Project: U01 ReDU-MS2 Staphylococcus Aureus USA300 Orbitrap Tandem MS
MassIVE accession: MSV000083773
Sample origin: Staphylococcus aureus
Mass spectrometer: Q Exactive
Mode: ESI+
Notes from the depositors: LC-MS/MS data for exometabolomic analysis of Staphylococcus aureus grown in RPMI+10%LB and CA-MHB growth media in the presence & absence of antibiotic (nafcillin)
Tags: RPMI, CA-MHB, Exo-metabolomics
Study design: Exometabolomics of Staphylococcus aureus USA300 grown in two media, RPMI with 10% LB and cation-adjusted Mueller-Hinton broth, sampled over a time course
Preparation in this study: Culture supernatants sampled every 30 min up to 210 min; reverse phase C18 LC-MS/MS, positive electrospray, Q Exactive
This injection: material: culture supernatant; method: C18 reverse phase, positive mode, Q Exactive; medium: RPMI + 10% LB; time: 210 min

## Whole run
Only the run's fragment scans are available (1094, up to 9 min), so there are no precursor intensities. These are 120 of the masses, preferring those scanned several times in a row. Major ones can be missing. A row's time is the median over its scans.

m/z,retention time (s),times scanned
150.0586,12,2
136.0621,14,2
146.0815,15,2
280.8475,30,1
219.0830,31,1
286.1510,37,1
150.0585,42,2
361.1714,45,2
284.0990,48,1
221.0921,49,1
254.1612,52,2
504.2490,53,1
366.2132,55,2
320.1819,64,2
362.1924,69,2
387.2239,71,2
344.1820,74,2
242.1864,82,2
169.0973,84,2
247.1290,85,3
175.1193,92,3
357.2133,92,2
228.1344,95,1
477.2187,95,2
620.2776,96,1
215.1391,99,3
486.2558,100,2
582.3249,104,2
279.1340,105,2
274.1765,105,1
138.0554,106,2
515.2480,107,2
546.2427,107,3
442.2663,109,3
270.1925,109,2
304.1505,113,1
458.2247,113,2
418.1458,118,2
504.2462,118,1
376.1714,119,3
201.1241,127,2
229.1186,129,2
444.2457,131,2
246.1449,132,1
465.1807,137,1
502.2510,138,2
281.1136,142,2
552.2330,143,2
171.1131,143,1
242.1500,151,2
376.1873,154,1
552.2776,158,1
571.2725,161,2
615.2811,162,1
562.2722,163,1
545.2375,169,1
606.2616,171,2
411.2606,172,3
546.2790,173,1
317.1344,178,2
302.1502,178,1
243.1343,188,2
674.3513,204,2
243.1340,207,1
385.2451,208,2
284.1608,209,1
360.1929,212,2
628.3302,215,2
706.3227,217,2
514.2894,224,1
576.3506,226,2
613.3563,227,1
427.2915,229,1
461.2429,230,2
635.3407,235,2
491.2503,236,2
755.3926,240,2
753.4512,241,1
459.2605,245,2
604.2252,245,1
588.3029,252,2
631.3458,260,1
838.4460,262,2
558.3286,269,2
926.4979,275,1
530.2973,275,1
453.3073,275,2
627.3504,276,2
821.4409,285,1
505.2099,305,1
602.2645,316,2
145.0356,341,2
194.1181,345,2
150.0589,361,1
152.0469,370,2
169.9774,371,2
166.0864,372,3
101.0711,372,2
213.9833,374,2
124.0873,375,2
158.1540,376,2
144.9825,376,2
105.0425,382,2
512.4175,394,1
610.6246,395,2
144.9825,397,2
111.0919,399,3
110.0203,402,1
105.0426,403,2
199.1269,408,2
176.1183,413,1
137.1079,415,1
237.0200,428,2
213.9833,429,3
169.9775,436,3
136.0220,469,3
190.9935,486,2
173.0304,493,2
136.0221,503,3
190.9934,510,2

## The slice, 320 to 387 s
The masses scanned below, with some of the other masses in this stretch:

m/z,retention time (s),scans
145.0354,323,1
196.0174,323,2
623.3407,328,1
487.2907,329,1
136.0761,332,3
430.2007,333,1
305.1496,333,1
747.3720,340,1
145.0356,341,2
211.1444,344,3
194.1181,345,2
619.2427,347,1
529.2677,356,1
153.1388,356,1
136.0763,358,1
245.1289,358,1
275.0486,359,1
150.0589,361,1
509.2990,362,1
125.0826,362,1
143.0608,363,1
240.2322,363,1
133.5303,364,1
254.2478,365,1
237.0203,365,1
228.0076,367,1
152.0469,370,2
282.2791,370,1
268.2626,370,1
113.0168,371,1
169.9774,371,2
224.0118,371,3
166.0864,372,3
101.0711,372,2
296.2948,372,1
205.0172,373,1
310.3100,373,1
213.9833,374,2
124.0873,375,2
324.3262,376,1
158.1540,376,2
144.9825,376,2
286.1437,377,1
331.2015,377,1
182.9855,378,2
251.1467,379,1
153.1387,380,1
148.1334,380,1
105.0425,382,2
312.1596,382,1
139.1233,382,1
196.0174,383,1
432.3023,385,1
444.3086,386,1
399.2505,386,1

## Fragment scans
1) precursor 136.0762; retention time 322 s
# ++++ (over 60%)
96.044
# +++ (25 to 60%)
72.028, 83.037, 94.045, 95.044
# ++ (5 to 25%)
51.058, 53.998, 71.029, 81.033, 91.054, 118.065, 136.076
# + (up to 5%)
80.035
The ion is C8H10NO+.
Peak formulas, by exact mass: 136.076 = C8H10NO+ precursor; 118.065 = C8H8N+ (loss of H2O); 96.044 = C5H6NO+ (loss of C3H4); 91.054 = C7H7+ (loss of CH3NO); 81.033 = C5H5O+ (loss of C3H5N); 53.998 = C2NO+ (loss of C6H10)

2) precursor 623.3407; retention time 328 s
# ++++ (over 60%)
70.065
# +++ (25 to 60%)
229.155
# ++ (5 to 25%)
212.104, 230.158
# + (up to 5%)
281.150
C29H47N6O9+; most likely C29H46N6O9 as [M+H]+. No structure assigned.
Peak formulas, by exact mass: 281.150 = C14H21N2O4+; 229.155 = C11H21N2O3+; 212.104 = C9H14N3O3+; 70.065 = C4H8N+

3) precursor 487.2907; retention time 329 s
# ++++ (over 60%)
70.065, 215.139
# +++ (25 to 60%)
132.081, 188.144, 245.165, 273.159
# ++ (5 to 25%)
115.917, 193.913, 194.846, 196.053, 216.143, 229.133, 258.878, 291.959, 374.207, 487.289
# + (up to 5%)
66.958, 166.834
C26H39N4O5+; most likely C26H38N4O5 as [M+H]+. No structure assigned. This scan alone may not settle the call.
Peak formulas, by exact mass: 487.289 = C26H39N4O5+ precursor; 374.207 = C20H28N3O4+; 273.159 = C16H21N2O2+; 245.165 = C15H21N2O+; 229.133 = C14H17N2O+; 215.139 = C10H19N2O3+; 188.144 = C13H18N+; 132.081 = C9H10N+; 70.065 = C4H8N+

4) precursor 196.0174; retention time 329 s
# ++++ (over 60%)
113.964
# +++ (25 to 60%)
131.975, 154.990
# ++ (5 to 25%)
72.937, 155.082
Reads as inorganic or metal-containing ion.

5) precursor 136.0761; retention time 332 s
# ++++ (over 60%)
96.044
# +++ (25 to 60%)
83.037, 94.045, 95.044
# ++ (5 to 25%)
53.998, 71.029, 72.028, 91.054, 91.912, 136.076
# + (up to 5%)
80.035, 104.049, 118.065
The ion is C8H10NO+.
Peak formulas, by exact mass: 136.076 = C8H10NO+ precursor; 118.065 = C8H8N+ (loss of H2O); 104.049 = C7H6N+ (loss of CH4O); 96.044 = C5H6NO+ (loss of C3H4); 91.054 = C7H7+ (loss of CH3NO); 53.998 = C2NO+ (loss of C6H10)

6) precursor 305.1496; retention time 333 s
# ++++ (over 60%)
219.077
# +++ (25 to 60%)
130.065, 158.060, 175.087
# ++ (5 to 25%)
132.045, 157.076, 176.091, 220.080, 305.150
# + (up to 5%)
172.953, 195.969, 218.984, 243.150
C16H21N2O4+; most likely C16H20N2O4 as [M+H]+. No structure assigned.
Peak formulas, by exact mass: 305.150 = C16H21N2O4+ precursor; 243.150 = C15H19N2O+ (loss of CH2O3); 219.077 = C11H11N2O3+ (loss of C5H10O); 175.087 = C10H11N2O+; 158.060 = C10H8NO+; 157.076 = C10H9N2+; 132.045 = C8H6NO+; 130.065 = C9H8N+

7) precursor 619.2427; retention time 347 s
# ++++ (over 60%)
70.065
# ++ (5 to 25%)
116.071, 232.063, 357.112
C29H39N4O9S+; most likely C29H38N4O9S as [M+H]+. No structure assigned.
Peak formulas, by exact mass: 357.112 = C15H21N2O6S+; 116.071 = C5H10NO2+; 70.065 = C4H8N+

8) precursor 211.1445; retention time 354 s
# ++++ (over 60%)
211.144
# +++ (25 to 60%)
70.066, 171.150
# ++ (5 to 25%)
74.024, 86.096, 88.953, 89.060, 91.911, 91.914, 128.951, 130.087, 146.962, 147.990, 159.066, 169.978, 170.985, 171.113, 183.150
The ion is C11H19N2O2+.
Candidates for C11H18N2O2 [M+H]+, with the chance of each: Cyclo(proline-leucine), CC(C)CC1NC(=O)C2CCCN2C1=O 0.10; none of these 0.90
Peak formulas, by exact mass: 211.144 = C11H19N2O2+ precursor; 183.150 = C10H19N2O+ (loss of CO); 171.113 = C8H15N2O2+ (loss of C3H4); 130.087 = C6H12NO2+ (loss of C5H7N); 86.096 = C5H12N+; 74.024 = C2H4NO2+; 70.066 = C4H8N+

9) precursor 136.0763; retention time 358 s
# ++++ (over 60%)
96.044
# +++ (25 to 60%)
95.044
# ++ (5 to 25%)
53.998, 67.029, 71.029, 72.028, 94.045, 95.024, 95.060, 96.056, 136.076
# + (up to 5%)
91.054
The ion is C8H10NO+.
Peak formulas, by exact mass: 136.076 = C8H10NO+ precursor; 96.044 = C5H6NO+ (loss of C3H4); 91.054 = C7H7+ (loss of CH3NO); 53.998 = C2NO+ (loss of C6H10)

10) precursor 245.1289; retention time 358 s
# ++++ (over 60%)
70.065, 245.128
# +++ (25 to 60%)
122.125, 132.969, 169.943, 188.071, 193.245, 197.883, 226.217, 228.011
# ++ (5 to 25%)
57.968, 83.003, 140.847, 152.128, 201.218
C14H17N2O2+; most likely C14H16N2O2 as [M+H]+. No structure assigned. Much of the strong signal is not assigned to this ion.

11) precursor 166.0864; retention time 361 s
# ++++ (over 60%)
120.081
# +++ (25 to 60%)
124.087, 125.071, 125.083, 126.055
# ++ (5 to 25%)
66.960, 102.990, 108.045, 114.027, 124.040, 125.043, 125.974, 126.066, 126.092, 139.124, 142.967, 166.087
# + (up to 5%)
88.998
C9H12NO2+; most likely C9H11NO2 as [M+H]+. No structure assigned.

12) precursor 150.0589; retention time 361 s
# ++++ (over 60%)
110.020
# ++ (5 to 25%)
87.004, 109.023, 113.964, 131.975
The ion is C5H12NO2S+. Much of the strong signal is not assigned to this ion.

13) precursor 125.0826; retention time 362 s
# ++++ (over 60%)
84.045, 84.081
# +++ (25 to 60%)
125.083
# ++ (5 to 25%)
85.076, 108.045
Fragments with one fitting formula: 84.081 C5H10N+, 84.045 C4H6NO+. Commonly read as 84.081 (lysine or pipecolate immonium), 84.045 (glutamate or glutamine fragment), though other structures fit.

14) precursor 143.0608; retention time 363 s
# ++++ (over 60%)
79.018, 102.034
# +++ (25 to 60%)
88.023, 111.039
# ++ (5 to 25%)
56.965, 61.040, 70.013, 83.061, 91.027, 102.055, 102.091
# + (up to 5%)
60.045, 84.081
Fragments with one fitting formula: 102.034 C7H4N+.

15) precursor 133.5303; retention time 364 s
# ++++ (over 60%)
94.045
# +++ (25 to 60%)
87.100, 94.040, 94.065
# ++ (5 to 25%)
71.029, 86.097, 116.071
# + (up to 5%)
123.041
No confident match or formula.

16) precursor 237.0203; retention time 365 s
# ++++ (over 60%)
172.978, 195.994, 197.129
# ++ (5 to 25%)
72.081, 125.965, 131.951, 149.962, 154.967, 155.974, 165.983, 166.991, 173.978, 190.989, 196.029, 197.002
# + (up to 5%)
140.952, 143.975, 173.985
Reads as metal adduct ion.

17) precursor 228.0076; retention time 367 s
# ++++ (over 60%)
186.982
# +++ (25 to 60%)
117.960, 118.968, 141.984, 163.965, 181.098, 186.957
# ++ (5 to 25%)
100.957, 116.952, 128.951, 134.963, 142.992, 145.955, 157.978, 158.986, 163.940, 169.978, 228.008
Reads as inorganic or metal-containing ion.

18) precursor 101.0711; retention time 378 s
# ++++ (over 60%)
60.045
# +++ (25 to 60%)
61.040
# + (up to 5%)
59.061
The ion is C4H9N2O+.
Peak formulas, by exact mass: 60.045 = C2H6NO+ (loss of C2H3N); 59.061 = C2H7N2+ (loss of C2H2O)

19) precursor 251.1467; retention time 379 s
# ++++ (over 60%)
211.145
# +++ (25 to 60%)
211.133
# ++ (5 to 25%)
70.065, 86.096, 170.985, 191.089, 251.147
Fragments with one fitting formula: 86.096 C5H12N+, 70.065 C4H8N+. Commonly read as 86.096 (leucine or isoleucine immonium), though other structures fit.

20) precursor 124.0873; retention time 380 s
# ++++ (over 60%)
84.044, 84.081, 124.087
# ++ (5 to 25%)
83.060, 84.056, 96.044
C6H10N3+; most likely C6H9N3 as [M+H]+. No structure assigned.
Candidates for C6H9N3 [M+H]+, with the chance of each: 2-amino-4,6-dimethylpyrimidine, Cc1cc(C)nc(N)n1 0.44; 2,5-dimethylpyrimidin-4-amine, Cc1ncc(C)c(N)n1 0.07; none of these 0.49
Peak formulas, by exact mass: 124.087 = C6H10N3+ precursor; 84.081 = C5H10N+ (loss of CN2); 84.056 = C3H6N3+ (loss of C3H4); 83.060 = C4H7N2+ (loss of C2H3N)

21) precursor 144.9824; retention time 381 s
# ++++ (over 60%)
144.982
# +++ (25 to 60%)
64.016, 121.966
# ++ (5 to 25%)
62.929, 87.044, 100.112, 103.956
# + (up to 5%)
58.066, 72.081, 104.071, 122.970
No annotation.

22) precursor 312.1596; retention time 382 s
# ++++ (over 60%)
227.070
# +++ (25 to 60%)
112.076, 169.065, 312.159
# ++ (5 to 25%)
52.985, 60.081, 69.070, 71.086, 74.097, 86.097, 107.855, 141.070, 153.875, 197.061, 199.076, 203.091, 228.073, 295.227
Tentatively Piperettine, O=C(C=CC=CC=Cc1ccc2c(c1)OCO2)N1CCCCC1 (C19H21NO3, [M+H]+). Class: Benzodioxoles.
Candidates for C19H21NO3 [M+H]+, with the chance of each: Piperettine, O=C(C=CC=CC=Cc1ccc2c(c1)OCO2)N1CCCCC1 0.70; none of these 0.30
Peak formulas, by exact mass: 312.159 = C19H22NO3+ precursor; 227.070 = C14H11O3+ (loss of C5H11N); 199.076 = C13H11O2+; 197.061 = C13H9O2+; 169.065 = C12H9O+; 141.070 = C11H9+; 112.076 = C6H10NO+; 86.097 = C5H12N+; 74.097 = C4H12N+; 71.086 = C5H11+; 69.070 = C5H9+; 60.081 = C3H10N+

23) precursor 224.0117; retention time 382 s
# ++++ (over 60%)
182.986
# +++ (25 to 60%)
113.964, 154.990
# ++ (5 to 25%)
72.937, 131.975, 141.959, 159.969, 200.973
Reads as inorganic or metal-containing ion.

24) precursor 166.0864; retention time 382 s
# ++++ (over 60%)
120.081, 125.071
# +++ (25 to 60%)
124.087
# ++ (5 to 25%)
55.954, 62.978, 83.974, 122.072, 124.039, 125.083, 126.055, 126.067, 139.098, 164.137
C9H12NO2+; most likely C9H11NO2 as [M+H]+. No structure assigned.

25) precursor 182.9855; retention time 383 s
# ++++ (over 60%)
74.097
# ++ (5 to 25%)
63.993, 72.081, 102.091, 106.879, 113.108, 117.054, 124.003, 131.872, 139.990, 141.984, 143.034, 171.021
Reads as inorganic or metal-containing ion. This scan alone may not settle the call.

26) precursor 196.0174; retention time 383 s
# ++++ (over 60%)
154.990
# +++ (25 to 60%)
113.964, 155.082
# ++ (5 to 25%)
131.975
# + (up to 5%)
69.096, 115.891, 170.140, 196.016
Reads as inorganic or metal-containing ion.

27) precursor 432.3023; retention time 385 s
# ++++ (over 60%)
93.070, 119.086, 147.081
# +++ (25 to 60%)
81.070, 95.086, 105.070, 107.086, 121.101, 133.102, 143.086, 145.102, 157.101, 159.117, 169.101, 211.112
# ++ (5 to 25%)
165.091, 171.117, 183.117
Fragments with one fitting formula: 171.117 C13H15+, 169.101 C13H13+, 159.117 C12H15+, 157.101 C12H13+, 145.102 C11H13+, 143.086 C11H11+, 133.102 C10H13+, 121.101 C9H13+, 119.086 C9H11+, 107.086 C8H11+, 105.070 C8H9+, 95.086 C7H11+, 93.070 C7H9+, 81.070 C6H9+. Tentative formulas, best first: C27H43ClNO+ 0.14.

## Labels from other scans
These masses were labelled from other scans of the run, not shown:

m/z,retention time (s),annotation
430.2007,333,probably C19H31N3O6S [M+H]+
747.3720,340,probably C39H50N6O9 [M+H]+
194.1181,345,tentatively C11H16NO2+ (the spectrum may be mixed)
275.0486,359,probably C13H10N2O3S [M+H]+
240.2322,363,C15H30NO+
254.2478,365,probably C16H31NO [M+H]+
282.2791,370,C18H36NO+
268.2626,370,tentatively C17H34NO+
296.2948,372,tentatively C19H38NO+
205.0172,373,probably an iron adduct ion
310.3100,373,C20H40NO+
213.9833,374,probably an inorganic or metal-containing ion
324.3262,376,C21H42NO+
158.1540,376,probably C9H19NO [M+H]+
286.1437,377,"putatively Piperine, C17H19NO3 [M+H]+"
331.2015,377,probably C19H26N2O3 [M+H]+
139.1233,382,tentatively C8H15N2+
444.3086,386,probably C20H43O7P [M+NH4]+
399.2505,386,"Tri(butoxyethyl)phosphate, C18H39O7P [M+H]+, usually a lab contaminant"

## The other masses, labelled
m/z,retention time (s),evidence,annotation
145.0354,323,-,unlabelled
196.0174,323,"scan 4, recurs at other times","probably an inorganic or metal-containing ion (perhaps background, or a peak's tail)"
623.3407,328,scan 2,probably C29H46N6O9 [M+H]+
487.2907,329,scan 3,probably C26H38N4O5 [M+H]+
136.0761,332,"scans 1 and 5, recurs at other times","C8H10NO+ (perhaps background, or a peak's tail)"
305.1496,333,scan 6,probably C16H20N2O4 [M+H]+
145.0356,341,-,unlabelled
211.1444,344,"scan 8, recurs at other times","C11H19N2O2+ (perhaps background, or a peak's tail)"
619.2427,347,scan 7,probably C29H38N4O9S [M+H]+
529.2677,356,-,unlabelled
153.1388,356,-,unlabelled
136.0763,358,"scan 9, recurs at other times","C8H10NO+ (perhaps background, or a peak's tail)"
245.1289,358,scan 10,probably C14H16N2O2 [M+H]+ (the spectrum may be mixed)
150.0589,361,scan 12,probably C5H12NO2S+ (the spectrum may be mixed)
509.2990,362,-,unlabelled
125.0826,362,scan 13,unlabelled
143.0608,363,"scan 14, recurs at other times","unlabelled (perhaps background, or a peak's tail)"
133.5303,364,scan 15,unlabelled
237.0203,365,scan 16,probably a metal adduct ion
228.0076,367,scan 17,probably an inorganic or metal-containing ion
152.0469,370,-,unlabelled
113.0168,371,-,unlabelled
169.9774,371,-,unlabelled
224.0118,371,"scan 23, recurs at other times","probably an inorganic or metal-containing ion (perhaps background, or a peak's tail)"
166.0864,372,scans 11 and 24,probably C9H11NO2 [M+H]+
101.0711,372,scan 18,C4H9N2O+
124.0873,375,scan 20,probably C6H9N3 [M+H]+
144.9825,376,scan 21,unlabelled
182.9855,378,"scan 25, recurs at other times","probably an inorganic or metal-containing ion (perhaps background, or a peak's tail)"
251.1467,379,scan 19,unlabelled
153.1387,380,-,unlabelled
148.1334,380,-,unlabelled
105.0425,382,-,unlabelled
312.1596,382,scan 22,"tentatively Piperettine, C19H21NO3 [M+H]+"
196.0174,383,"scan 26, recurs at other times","probably an inorganic or metal-containing ion (perhaps background, or a peak's tail)"
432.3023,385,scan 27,unlabelled